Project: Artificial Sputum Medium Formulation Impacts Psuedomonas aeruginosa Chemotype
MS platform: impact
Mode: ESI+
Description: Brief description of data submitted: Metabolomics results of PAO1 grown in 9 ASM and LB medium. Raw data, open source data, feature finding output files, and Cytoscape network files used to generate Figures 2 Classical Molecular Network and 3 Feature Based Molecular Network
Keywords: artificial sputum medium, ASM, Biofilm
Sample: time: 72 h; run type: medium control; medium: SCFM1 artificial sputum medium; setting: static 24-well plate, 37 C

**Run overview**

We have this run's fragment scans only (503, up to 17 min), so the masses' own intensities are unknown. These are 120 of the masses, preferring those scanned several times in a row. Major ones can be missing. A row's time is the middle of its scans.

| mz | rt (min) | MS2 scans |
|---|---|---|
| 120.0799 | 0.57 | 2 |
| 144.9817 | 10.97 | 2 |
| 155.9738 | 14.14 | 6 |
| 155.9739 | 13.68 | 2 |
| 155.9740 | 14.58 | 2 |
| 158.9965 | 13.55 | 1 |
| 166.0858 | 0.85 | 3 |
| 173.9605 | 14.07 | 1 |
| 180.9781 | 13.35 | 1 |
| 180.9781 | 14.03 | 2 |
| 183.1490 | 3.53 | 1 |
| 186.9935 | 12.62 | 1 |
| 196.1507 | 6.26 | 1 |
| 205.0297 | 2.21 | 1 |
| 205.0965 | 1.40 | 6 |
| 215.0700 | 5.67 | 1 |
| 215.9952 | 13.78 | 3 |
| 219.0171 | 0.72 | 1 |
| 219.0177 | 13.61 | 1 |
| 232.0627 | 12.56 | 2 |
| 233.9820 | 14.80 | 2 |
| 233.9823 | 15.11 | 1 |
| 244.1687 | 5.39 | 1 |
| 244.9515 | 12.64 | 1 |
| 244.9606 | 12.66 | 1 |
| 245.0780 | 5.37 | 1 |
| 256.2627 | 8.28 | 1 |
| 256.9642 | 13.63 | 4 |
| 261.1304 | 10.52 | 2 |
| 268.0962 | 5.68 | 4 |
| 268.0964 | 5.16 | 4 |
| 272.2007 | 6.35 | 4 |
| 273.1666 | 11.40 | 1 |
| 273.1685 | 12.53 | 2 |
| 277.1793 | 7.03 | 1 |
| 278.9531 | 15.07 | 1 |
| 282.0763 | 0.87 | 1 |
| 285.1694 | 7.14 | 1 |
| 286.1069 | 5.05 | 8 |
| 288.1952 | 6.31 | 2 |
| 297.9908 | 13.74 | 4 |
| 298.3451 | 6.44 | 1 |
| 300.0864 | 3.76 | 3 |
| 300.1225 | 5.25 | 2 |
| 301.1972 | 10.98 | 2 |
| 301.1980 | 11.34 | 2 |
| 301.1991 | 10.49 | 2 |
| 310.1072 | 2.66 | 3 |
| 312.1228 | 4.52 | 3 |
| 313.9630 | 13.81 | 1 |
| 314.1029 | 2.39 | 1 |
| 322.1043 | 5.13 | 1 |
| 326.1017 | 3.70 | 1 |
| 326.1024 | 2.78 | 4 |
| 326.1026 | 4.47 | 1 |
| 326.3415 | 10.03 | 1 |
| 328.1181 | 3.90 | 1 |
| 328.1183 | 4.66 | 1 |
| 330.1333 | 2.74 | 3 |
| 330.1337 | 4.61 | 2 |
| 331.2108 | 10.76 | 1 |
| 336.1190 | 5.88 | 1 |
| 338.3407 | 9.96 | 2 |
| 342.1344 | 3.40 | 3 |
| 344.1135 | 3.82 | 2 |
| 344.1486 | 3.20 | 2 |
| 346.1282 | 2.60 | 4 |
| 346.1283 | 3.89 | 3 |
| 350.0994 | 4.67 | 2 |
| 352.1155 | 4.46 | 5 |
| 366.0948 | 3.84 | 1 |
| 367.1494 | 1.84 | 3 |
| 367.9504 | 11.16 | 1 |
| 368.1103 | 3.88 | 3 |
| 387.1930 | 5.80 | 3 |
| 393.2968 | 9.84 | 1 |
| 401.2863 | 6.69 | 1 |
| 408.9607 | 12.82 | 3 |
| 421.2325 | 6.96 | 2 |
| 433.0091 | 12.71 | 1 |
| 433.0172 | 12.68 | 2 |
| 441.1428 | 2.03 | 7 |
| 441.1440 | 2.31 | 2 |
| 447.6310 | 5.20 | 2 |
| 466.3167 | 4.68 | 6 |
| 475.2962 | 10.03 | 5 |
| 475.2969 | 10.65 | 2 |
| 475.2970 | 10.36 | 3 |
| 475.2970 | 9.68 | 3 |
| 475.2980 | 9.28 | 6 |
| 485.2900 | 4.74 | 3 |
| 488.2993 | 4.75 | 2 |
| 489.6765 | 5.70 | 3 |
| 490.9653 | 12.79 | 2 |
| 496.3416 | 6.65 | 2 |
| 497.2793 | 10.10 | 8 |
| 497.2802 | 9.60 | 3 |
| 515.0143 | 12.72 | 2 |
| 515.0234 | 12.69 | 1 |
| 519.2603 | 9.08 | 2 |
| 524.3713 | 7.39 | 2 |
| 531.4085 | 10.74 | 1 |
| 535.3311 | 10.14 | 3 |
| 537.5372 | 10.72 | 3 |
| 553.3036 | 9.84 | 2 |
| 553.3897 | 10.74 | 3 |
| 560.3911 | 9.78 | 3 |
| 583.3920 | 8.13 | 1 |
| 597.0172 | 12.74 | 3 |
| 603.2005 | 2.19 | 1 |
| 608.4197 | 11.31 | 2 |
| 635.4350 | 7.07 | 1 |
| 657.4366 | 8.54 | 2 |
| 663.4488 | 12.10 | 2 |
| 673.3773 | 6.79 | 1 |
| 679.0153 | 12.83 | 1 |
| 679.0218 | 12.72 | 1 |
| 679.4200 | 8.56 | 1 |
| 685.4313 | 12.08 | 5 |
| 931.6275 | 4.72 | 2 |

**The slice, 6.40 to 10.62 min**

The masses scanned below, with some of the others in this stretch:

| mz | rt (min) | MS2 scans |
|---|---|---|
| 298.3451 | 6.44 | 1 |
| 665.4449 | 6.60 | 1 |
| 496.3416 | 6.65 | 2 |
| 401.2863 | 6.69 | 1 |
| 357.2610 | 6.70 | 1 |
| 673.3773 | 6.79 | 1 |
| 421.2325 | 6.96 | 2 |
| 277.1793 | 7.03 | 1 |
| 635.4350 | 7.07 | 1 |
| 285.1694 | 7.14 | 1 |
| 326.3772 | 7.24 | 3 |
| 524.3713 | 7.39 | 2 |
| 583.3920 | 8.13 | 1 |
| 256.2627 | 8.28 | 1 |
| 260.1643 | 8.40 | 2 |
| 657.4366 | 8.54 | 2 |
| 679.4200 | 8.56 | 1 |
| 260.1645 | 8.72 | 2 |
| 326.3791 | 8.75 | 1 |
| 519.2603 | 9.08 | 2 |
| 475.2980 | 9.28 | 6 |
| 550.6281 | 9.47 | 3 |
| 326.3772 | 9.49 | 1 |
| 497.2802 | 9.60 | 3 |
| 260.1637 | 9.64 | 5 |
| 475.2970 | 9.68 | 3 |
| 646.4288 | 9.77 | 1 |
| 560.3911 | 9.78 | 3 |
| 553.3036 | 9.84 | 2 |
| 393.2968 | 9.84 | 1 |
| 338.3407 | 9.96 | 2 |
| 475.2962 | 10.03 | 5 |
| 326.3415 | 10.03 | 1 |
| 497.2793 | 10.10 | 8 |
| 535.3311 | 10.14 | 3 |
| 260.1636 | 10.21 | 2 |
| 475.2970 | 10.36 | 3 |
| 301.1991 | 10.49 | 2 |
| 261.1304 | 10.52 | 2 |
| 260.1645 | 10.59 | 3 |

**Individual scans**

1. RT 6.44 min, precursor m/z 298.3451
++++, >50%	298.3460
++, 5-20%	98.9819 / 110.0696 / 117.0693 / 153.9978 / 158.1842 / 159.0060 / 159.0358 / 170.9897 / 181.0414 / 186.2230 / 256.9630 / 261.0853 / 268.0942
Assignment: Ion formula C20H44N+; adduct and structure open. A better scan would help confirm this.

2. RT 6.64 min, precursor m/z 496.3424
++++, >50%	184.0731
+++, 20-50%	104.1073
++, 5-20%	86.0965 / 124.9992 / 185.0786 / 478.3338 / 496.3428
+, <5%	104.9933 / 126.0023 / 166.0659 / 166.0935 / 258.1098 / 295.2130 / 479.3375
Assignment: Fragments: 184.0731 C5H15NO4P+, 124.9992 C2H6O4P+, 104.1073 C5H14NO+, 86.0965 C5H12N+. Tentative: LPC 16:0 (C24H50NO7P, [M+H]+).

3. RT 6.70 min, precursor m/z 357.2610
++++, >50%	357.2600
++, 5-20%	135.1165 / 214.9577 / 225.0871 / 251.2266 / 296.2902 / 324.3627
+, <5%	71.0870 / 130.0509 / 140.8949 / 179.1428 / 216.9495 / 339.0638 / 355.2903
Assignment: Ion formula probably C20H37O5+. A better scan would help confirm this.

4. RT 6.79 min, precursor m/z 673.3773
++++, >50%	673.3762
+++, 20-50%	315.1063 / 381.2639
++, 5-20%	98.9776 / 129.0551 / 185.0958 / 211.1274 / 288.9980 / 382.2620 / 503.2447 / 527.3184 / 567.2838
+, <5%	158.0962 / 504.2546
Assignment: Losses from the precursor: C6H10O4 to 527.3184. Ion formula probably C32H58NaO13+.
Ranked candidates for C32H58O13 [M+Na]+: Rha-Rha-C10-C10, CCCCCCCC(CC(=O)O)OC(=O)CC(CCCCCCC)OC1OC(C)C(O)C(O)C1OC1OC(C)C(O)C(O)C1O: 0.40; CCCCCC(C)C(CC(=O)O)OC(=O)CC(OC1OC(C)C(O)C(O)C1OC1OC(C)C(O)C(O)C1O)C(C)CCCCC: 0.05; CCCCCCCC(CC(=O)O)OC(=O)CC(CCCCCCC)OC1OC(C)C(O)C(OC2OC(C)C(O)C(O)C2O)C1O: 0.05; something else: 0.50

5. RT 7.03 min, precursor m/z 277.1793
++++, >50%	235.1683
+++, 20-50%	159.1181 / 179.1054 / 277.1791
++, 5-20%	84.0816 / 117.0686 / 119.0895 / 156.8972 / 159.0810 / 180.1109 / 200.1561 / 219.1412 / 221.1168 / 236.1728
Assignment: Losses from the precursor: C2H2O to 235.1683, C4H8 to 221.1168. C17H25O3+; most likely C17H24O3 as [M+H]+. No structure assigned.
Ranked candidates for C17H24O3 [M+H]+: C=C1C(C2C(CCC(C)=O)C2(C)C)=CCC1OC(C)=O: 0.15; something else: 0.85

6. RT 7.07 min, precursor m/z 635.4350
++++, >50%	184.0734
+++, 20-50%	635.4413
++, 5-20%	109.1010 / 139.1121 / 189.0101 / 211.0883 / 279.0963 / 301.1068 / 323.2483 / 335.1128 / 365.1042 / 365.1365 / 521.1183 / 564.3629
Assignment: No confident formula. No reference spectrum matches.

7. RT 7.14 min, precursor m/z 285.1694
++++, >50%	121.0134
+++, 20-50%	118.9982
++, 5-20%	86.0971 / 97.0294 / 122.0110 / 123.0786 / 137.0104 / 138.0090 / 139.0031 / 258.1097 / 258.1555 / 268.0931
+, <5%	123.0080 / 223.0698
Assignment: No confident formula. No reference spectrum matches.

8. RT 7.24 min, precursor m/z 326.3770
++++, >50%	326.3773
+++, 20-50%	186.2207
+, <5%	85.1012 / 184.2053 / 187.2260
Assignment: [M]+ of C22H48N; probably Didecyl-dimethylammonium, CCCCCCCCCC[N+](C)(C)CCCCCCCCCC or a near isomer.

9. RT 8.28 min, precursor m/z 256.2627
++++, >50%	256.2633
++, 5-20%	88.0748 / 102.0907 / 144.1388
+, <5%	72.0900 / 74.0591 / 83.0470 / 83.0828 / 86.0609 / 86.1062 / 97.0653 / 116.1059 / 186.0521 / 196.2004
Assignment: C16H34NO+; most likely C16H33NO as [M+H]+. No structure assigned. Likely class: Fatty Acyls.

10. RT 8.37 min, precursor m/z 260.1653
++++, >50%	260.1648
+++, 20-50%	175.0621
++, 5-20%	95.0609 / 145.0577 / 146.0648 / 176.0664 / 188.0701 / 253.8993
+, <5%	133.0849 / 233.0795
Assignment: [M+H]+ of C16H21NO2; best candidate, uncertain: 2-heptyl-3-hydroxy-4(1H)-Quinolone, CCCCCCCc1nc2ccccc2c(O)c1O. A better scan would help confirm this.
Ranked candidates for C16H21NO2 [M+H]+: 2-heptyl-3-hydroxy-4(1H)-Quinolone, CCCCCCCc1nc2ccccc2c(O)c1O: 0.65; something else: 0.35

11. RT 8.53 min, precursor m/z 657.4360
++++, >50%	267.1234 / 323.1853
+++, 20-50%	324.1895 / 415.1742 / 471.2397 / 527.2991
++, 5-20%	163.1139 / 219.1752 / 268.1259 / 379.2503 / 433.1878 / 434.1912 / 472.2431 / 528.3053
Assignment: [M+H]+ of C39H60O8; best candidate, uncertain: CC(C)(C)c1cc(CCC(=O)OCC(CO)(CO)COC(=O)CCc2cc(C(C)(C)C)c(O)c(C(C)(C)C)c2)cc(C(C)(C)C)c1O. Likely class: Benzene and substituted derivatives.
Ranked candidates for C39H60O8 [M+H]+: CC(C)(C)c1cc(CCC(=O)OCC(CO)(CO)COC(=O)CCc2cc(C(C)(C)C)c(O)c(C(C)(C)C)c2)cc(C(C)(C)C)c1O: 0.63; CC(C)(C)c1cc(CCC(=O)OCC(C)(COC(=O)CCc2cc(C(C)(C)C)c(O)c(C(C)(C)C)c2)C(O)O)cc(C(C)(C)C)c1O: 0.07; something else: 0.30

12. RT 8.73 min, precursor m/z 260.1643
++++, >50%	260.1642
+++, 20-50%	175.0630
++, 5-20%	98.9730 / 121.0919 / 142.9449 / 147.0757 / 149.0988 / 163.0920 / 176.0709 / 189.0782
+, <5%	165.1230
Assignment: C16H22NO2+; most likely C16H21NO2 as [M+H]+. No structure assigned.
Ranked candidates for C16H21NO2 [M+H]+: 2-heptyl-3-hydroxy-4(1H)-Quinolone, CCCCCCCc1nc2ccccc2c(O)c1O: 0.50; something else: 0.50

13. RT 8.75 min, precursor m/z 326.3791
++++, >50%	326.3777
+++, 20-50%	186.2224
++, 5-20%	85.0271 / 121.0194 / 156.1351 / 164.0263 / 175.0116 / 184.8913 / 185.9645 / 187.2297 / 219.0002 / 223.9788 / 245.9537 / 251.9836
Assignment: Tentatively Didecyl-dimethylammonium, CCCCCCCCCC[N+](C)(C)CCCCCCCCCC or a related isomer (C22H48N, [M]+).

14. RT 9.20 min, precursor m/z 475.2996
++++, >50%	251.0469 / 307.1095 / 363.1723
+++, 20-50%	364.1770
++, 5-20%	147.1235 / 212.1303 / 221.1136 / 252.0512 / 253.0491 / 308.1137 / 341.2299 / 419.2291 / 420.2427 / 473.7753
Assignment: Assigned product ions: 363.1723 C20H28O4P+, 307.1095 C16H20O4P+. C28H44O4P+; most likely C28H43O4P as [M+H]+. No structure assigned. Likely class: Organic phosphoric acids and derivatives.

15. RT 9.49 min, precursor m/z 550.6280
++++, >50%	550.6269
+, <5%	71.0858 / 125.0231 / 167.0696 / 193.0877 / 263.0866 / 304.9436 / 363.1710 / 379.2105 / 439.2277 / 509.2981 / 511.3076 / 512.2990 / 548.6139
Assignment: Ion formula probably C38H80N+.

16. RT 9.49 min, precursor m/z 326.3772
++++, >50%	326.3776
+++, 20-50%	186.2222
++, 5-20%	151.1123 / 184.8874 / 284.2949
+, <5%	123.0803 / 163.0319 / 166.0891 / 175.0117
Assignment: Tentatively Didecyl-dimethylammonium, CCCCCCCCCC[N+](C)(C)CCCCCCCCCC or a related isomer (C22H48N, [M]+).

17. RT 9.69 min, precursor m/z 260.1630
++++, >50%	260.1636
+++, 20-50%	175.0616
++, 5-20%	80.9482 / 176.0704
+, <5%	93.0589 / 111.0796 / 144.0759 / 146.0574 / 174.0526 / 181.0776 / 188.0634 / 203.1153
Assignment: Assigned product ions: 176.0704 C10H10NO2+, 111.0796 C7H11O+. [M+H]+ of C16H21NO2; best candidate, uncertain: 2-heptyl-3-hydroxy-4(1H)-Quinolone, CCCCCCCc1nc2ccccc2c(O)c1O. Likely class: Quinolines and derivatives.
Ranked candidates for C16H21NO2 [M+H]+: 2-heptyl-3-hydroxy-4(1H)-Quinolone, CCCCCCCc1nc2ccccc2c(O)c1O: 0.66; something else: 0.34

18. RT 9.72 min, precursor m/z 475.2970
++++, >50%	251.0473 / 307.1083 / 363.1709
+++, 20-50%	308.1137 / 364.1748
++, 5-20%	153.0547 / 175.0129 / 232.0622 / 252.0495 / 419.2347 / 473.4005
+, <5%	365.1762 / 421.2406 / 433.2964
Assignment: Losses from the precursor: C4H8 to 419.2347. C28H44O4P+; most likely C28H43O4P as [M+H]+. No structure assigned.

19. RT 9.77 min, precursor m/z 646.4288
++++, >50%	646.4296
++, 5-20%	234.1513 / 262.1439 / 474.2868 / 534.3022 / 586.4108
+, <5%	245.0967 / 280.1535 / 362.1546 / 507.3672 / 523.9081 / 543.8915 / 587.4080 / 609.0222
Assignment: Losses from the precursor: C2H4O2 to 586.4108. C35H61NNaO8+; most likely C35H61NO8 as [M+Na]+. No structure assigned. A better scan would help confirm this.

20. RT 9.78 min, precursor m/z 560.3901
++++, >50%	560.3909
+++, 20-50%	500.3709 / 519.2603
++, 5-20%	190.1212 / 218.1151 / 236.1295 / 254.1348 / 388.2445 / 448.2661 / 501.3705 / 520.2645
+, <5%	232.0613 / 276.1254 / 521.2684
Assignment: Losses from the precursor: C2H4O2 to 500.3709. C31H55NNaO6+; most likely C31H55NO6 as [M+Na]+. No structure assigned. A better scan would help confirm this.

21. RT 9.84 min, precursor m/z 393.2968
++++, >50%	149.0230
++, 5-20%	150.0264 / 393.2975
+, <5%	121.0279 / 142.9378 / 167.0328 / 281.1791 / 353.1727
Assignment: C22H42NaO4+; most likely C22H42O4 as [M+Na]+. No structure assigned.

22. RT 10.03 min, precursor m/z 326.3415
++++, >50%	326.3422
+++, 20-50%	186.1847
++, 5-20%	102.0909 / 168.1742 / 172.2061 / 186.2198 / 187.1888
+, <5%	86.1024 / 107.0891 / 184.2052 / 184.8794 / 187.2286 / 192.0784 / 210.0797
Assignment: Ion formula probably C21H44NO+. A better scan would help confirm this.

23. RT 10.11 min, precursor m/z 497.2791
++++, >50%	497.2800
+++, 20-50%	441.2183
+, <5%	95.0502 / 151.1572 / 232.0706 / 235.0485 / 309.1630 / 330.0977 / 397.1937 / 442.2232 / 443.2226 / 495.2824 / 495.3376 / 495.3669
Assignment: Losses from the precursor: C4H8 to 441.2183. Ion formula probably C24H41N4O5S+. A better scan would help confirm this.
Ranked candidates for C24H40N4O5S [M+H]+: Cc1c(C)c(S(=O)(=O)NC(N)=NCCCC(N)C(=O)OC(C)(C)C)c(C)c2c1OC(C)(C)CC2: 0.35; Cc1c(C)c(S(=O)(=O)NC(N)=NCCCCNC(=O)OC(C)(C)C)c(C)c2c1OC(C)(C)CC2: 0.04; something else: 0.61

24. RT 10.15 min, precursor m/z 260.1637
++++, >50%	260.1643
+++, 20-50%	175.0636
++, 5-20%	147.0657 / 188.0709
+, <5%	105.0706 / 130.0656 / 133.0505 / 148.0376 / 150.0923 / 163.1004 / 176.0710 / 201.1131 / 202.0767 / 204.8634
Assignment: Tentative: 2-heptyl-3-hydroxy-4(1H)-Quinolone (C16H21NO2, [M+H]+), CCCCCCCc1[nH]c2ccccc2c(=O)c1O, or a close isomer. (Organoheterocyclic compounds / Quinolines and derivatives)

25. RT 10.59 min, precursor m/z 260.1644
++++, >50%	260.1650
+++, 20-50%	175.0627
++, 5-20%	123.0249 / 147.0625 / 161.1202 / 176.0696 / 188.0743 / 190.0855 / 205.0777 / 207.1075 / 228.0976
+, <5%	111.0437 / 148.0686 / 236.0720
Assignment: Assigned product ions: 190.0855 C11H12NO2+, 176.0696 C10H10NO2+, 111.0437 C6H7O2+. [M+H]+ of C16H21NO2; probably 2-heptyl-3-hydroxy-4(1H)-Quinolone, CCCCCCCc1nc2ccccc2c(O)c1O or a near isomer. Likely class: Quinolines and derivatives.
Ranked candidates for C16H21NO2 [M+H]+: 2-heptyl-3-hydroxy-4(1H)-Quinolone, CCCCCCCc1nc2ccccc2c(O)c1O: 0.44; something else: 0.56

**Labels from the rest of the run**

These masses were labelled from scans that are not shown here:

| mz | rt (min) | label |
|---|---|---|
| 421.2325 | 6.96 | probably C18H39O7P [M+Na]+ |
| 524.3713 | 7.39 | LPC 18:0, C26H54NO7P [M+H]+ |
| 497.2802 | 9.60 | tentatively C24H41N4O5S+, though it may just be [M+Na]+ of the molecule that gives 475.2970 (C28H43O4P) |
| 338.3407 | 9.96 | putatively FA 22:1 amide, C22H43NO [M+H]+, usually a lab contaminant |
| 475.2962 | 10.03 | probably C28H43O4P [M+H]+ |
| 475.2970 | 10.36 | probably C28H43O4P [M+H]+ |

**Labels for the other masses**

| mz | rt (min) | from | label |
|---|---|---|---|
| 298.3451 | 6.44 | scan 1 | probably C20H44N+ |
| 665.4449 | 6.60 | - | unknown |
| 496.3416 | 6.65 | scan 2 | tentatively LPC 16:0 or an isomer, C24H50NO7P [M+H]+ |
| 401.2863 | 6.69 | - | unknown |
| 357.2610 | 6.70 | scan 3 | tentatively C20H37O5+ |
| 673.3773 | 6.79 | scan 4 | tentatively C32H58NaO13+ |
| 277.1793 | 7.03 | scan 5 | probably C17H24O3 [M+H]+ |
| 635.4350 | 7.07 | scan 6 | unknown |
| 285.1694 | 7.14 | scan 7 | unknown |
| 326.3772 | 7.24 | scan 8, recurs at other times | likely Didecyl-dimethylammonium or an isomer, C22H48N [M]+, usually a lab contaminant (perhaps background, or a peak's tail) |
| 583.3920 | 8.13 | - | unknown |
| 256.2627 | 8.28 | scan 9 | probably C16H33NO [M+H]+ |
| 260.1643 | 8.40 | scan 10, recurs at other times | tentatively 2-heptyl-3-hydroxy-4(1H)-Quinolone, C16H21NO2 [M+H]+ (perhaps background, or a peak's tail) |
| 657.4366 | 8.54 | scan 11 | tentatively CC(C)(C)c1cc(CCC(=O)OCC(CO)(CO)COC(=O)CCc2cc(C(C)(C)C)c(O)c(C(C)(C)C)c2)cc(C(C)(C)C)c1O, C39H60O8 [M+H]+, usually a lab contaminant |
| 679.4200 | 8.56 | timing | probably [M+Na]+ of the molecule that gives 657.4366 (C39H60O8), usually a lab contaminant |
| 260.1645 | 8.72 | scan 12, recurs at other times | probably C16H21NO2 [M+H]+ (perhaps background, or a peak's tail) |
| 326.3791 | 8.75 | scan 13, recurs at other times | tentatively Didecyl-dimethylammonium or an isomer, C22H48N [M]+, usually a lab contaminant (perhaps background, or a peak's tail) |
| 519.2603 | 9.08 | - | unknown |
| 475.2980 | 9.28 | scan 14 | probably C28H43O4P [M+H]+ |
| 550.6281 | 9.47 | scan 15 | tentatively C38H80N+ |
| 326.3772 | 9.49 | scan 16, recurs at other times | tentatively Didecyl-dimethylammonium or an isomer, C22H48N [M]+, usually a lab contaminant (perhaps background, or a peak's tail) |
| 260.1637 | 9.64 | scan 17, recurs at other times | tentatively 2-heptyl-3-hydroxy-4(1H)-Quinolone, C16H21NO2 [M+H]+ (perhaps background, or a peak's tail) |
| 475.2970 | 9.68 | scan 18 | probably C28H43O4P [M+H]+ |
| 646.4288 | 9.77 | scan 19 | probably C35H61NO8 [M+Na]+ |
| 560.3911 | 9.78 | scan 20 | probably C31H55NO6 [M+Na]+ |
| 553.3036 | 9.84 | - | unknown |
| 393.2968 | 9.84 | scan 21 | probably C22H42O4 [M+Na]+ |
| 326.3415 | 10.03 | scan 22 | tentatively C21H44NO+ |
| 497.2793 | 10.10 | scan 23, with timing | tentatively C24H41N4O5S+, though it may just be [M+Na]+ of the molecule that gives 475.2962 (C28H43O4P) |
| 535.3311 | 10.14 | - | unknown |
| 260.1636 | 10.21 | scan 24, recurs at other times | tentatively 2-heptyl-3-hydroxy-4(1H)-Quinolone or an isomer, C16H21NO2 [M+H]+ (perhaps background, or a peak's tail) |
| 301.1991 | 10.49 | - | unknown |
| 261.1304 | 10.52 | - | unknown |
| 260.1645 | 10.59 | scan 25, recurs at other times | likely 2-heptyl-3-hydroxy-4(1H)-Quinolone or an isomer, C16H21NO2 [M+H]+ (perhaps background, or a peak's tail) |

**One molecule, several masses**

- At 8.54 min, 2 masses probably come from one molecule, tentatively CC(C)(C)c1cc(CCC(=O)OCC(CO)(CO)COC(=O)CCc2cc(C(C)(C)C)c(O)c(C(C)(C)C)c2)cc(C(C)(C)C)c1O (C39H60O8), usually a lab contaminant: 657.4366 [M+H]+ and 679.4200 [M+Na]+.